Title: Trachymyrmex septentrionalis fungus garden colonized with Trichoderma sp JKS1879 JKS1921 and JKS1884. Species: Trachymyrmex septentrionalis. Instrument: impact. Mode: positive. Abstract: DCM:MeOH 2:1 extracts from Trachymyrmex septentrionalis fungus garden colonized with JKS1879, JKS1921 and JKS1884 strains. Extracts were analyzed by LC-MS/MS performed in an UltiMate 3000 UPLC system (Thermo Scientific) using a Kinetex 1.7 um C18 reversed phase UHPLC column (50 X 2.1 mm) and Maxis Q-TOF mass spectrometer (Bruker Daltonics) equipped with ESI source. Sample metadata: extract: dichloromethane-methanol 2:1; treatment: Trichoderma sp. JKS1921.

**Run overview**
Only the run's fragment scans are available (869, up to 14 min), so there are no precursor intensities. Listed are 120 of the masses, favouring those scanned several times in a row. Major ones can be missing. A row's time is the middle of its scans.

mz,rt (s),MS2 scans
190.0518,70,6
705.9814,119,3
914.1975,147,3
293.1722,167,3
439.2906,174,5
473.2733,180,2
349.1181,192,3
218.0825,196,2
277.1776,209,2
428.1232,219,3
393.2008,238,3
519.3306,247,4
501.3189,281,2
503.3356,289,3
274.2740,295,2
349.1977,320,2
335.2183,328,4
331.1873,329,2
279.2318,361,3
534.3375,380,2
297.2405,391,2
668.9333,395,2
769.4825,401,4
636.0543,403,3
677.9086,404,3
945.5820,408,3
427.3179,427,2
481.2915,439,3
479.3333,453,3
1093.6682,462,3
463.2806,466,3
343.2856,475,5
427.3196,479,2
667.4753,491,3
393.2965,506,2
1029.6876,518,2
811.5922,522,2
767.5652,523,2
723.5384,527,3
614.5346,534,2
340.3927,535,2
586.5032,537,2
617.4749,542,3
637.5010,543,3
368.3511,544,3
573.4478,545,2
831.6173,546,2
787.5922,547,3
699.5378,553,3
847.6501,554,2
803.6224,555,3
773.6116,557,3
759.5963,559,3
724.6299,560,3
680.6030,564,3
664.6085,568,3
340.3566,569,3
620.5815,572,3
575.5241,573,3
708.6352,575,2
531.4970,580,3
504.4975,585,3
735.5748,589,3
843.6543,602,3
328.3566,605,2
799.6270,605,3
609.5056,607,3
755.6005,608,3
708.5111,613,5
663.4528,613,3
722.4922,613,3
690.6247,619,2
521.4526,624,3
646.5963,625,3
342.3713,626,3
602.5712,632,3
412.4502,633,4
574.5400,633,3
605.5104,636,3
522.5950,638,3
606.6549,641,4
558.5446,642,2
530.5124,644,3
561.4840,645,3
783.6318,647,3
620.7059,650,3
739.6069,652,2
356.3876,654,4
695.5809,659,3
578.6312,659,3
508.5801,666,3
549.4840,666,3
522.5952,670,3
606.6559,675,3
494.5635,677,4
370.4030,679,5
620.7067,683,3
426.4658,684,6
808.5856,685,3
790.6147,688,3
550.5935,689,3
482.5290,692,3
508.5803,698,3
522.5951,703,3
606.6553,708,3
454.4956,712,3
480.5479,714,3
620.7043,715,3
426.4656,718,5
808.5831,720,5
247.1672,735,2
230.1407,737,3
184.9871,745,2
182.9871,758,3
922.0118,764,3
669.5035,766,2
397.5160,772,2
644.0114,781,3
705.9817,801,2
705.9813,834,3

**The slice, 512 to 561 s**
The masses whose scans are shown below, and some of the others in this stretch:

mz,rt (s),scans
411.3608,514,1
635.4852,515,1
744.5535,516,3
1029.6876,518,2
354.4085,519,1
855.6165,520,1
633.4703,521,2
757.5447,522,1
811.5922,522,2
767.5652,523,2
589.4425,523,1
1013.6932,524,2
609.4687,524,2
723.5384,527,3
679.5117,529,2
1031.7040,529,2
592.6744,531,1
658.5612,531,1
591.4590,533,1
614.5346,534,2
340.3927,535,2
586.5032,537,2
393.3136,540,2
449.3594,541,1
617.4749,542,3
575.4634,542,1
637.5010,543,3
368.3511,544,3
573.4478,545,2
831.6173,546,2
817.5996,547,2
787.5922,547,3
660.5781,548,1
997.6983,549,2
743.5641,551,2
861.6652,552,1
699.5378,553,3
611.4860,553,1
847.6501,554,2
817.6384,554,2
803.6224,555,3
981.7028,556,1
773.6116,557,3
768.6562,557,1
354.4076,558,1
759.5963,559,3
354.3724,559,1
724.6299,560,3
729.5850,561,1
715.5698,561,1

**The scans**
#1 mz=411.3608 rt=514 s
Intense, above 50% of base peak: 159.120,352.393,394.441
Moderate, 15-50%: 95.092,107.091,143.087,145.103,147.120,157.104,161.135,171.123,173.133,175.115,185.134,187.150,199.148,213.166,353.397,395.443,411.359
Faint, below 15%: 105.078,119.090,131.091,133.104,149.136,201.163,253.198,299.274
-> Composition C29H47O+; not identified further. A better scan would help confirm this. Some main peaks are unassigned, so the spectrum may be mixed.

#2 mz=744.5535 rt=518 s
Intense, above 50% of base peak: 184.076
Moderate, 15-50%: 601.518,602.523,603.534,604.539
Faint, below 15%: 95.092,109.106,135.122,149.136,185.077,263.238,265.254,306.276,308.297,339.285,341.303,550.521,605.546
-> Composition C41H79NO8P+; not identified further. Estimated probability 0.99. Class: Glycerophospholipids.
Annotated peaks: 265.254: C18H33O+; 550.521: C35H68NO3+; 603.534: C39H71O4+

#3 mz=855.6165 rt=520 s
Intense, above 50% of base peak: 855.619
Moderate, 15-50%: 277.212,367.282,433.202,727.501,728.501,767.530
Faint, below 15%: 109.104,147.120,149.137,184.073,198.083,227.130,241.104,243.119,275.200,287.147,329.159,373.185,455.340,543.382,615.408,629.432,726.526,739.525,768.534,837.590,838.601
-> Neutral losses: NH3 to 838.601.

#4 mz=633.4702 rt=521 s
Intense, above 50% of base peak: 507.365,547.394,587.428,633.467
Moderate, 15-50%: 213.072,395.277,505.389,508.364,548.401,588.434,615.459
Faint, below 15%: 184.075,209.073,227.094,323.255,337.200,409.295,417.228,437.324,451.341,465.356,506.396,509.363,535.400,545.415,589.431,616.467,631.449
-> Tentative formulas, best first: C33H65N2O9+ 0.10.

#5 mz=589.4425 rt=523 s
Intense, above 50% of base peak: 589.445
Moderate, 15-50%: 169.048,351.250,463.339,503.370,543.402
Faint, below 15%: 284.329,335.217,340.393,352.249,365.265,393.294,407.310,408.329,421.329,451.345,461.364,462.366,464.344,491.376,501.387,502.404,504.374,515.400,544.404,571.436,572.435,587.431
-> Neutral losses: H2O to 571.436, C2H6O to 543.402.

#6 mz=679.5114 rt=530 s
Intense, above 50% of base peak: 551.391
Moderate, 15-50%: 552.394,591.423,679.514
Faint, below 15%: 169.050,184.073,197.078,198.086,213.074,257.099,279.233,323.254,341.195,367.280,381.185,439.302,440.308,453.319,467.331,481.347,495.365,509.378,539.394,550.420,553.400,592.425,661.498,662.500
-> Tentative formulas, best first: C35H71N2O10+ 0.51. If right, neutral C35H70N2O10, [M+H]+. If C35H71N2O10+: fragments: 661.498 C35H69N2O9+, 591.423 C30H59N2O9+, 551.391 C27H55N2O9+, 453.319 C21H45N2O8+, 439.302 C20H43N2O8+.

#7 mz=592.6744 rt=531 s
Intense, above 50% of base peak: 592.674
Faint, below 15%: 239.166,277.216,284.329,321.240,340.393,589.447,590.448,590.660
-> Tentative composition C41H86N+.

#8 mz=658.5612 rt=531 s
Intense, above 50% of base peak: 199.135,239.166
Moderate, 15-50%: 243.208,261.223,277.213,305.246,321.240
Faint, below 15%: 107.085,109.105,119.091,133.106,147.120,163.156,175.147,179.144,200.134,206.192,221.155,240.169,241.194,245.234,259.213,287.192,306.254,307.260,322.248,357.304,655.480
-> Small ions: 163.156 C6H19N4O+.

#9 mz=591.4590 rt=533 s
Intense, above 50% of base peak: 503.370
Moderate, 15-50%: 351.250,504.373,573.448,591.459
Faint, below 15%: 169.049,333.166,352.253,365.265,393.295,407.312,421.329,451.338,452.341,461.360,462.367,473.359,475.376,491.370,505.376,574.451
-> No annotation.

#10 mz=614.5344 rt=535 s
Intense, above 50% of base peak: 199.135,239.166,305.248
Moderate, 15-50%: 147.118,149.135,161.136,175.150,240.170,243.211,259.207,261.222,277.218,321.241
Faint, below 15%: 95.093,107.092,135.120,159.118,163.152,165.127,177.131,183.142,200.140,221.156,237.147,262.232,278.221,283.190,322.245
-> Small ions: 159.118 C12H15+, 147.118 C11H15+.

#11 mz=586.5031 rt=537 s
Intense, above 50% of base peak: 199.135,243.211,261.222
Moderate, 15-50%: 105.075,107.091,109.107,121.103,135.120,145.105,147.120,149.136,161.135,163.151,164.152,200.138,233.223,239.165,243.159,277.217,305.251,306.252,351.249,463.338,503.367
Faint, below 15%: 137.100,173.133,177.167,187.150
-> Small ions: 173.133 C13H17+, 121.103 C9H13+.

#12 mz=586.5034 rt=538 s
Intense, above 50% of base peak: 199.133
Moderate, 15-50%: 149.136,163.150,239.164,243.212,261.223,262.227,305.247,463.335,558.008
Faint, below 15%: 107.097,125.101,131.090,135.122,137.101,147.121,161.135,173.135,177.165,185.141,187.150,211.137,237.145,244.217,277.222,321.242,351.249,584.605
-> Small ions: 173.135 C13H17+, 163.150 C12H19+.

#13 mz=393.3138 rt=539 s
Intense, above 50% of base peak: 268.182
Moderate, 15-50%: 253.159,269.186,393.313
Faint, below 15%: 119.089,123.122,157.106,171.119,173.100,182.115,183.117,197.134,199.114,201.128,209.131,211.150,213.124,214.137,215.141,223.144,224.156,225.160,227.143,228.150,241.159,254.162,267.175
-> Tentative composition C28H41O+. A better scan would help confirm this. Estimated probability 0.83.
Annotated peaks: 183.117: C14H15+; 199.114: C14H15O+; 201.128: C14H17O+; 211.150: C16H19+; 241.159: C17H21O+; 253.159: C18H21O+; 267.175: C19H23O+; 268.182: C19H24O+•
Ranked candidates: Ergosta-4,6,8(14),22-tetraen-3-one, CC(C)C(C)C=CC(C)C1CCC2=C3C=CC4=CC(=O)CCC4(C)C3CCC21C as [M+H]+ 0.18; Ergosterol peroxide, CC(C)C(C)C=CC(C)C1CCC2C1(C)CCC1C23C=CC2(CC(O)CCC12C)OO3 as [M+H-2H2O]+ 0.15; other 0.67

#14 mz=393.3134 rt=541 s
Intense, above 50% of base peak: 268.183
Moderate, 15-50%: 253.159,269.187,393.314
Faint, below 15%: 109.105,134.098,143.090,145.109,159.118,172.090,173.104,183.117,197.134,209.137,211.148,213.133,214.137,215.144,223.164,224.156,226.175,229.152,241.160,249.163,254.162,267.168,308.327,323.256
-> Tentative composition C28H41O+. A better scan would help confirm this. Estimated probability 0.84.
Annotated peaks: 183.117: C14H15+; 197.134: C15H17+; 211.148: C16H19+; 215.144: C15H19O+; 241.160: C17H21O+; 253.159: C18H21O+; 268.183: C19H24O+•; 393.314: C28H41O+ precursor
Ranked candidates: Ergosta-4,6,8(14),22-tetraen-3-one, CC(C)C(C)C=CC(C)C1CCC2=C3C=CC4=CC(=O)CCC4(C)C3CCC21C as [M+H]+ 0.18; Ergosterol peroxide, CC(C)C(C)C=CC(C)C1CCC2C1(C)CCC1C23C=CC2(CC(O)CCC12C)OO3 as [M+H-2H2O]+ 0.15; other 0.67

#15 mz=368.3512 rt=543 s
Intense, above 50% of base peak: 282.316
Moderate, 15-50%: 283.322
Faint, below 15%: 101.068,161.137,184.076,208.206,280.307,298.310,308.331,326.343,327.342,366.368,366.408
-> Composition C23H46NO2+; not identified further. Estimated probability 0.99.
Annotated peaks: 282.316: C19H40N+ (C4H6O2 lost); 326.343: C21H44NO+ (C2H2O lost)

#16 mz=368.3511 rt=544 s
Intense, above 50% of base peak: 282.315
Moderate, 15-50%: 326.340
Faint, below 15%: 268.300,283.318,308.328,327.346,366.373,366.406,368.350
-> Composition C23H46NO2+; not identified further. A better scan would help confirm this. Estimated probability 0.91.
Annotated peaks: 282.315: C19H40N+ (C4H6O2 lost); 368.350: C23H46NO2+ precursor

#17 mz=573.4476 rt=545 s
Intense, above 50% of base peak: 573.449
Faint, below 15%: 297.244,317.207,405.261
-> Tentative composition C34H62NaO5+. Estimated probability 0.59.
Annotated peaks: 297.244: C18H33O3+; 405.261: C22H38NaO5+; 573.449: C34H62NaO5+ precursor

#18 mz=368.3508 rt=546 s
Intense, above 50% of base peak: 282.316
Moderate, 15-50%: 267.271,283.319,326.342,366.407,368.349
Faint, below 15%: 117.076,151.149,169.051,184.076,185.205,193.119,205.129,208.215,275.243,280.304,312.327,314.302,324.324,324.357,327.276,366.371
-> Composition C23H46NO2+; not identified further. A better scan would help confirm this. Estimated probability 0.91.
Annotated peaks: 151.149: C11H19+; 267.271: C18H35O+; 282.316: C19H40N+ (C4H6O2 lost); 312.327: C20H42NO+ (C3H4O lost); 326.342: C21H44NO+ (C2H2O lost)

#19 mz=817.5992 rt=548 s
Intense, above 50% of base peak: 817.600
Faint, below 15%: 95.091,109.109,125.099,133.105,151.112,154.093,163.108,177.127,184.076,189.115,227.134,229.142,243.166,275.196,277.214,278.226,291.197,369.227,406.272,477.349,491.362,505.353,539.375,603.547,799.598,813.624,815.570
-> Neutral losses: H2O to 799.598. Small ions: 163.108 C6H15N2O3+.

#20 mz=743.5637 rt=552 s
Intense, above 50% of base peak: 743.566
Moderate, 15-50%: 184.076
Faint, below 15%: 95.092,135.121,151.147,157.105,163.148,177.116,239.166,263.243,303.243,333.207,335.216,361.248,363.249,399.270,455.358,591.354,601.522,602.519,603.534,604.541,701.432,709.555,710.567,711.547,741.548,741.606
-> Tentative composition C39H81N2NaO7P+. The call may need more than this one scan.

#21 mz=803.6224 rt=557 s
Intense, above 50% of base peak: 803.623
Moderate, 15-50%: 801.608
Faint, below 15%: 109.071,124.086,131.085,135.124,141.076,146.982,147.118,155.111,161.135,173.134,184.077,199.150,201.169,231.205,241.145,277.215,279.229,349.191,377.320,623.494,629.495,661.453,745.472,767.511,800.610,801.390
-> Small ions: 173.134 C13H17+, 147.118 C11H15+.

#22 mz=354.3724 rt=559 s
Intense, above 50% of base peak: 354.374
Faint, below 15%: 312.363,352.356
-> Composition C23H48NO+; not identified further. A better scan would help confirm this.

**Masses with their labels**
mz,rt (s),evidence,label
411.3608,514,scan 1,probably C29H47O+ (the spectrum may be mixed)
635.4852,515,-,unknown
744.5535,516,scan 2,C41H79NO8P+
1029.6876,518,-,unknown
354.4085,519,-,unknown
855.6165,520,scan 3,unknown
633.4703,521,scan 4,unknown
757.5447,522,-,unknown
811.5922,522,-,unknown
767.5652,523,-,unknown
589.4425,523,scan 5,unknown
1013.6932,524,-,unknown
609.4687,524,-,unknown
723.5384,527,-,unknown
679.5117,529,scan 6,unknown
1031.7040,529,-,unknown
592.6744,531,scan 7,tentatively C41H86N+
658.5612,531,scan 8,unknown
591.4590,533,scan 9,unknown
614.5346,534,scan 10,unknown
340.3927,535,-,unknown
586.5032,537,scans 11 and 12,unknown
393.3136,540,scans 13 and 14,tentatively C28H41O+
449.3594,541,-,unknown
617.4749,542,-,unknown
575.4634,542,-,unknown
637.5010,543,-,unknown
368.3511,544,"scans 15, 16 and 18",C23H46NO2+
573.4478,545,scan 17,tentatively C34H62NaO5+
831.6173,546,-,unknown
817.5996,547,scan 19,unknown
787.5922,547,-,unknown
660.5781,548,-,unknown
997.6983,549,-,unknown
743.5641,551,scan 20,tentatively C39H81N2NaO7P+
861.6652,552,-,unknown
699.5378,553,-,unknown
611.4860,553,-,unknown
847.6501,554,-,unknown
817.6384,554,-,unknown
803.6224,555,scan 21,unknown
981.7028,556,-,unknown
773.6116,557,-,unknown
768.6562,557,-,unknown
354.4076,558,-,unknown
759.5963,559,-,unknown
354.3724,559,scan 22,probably C23H48NO+
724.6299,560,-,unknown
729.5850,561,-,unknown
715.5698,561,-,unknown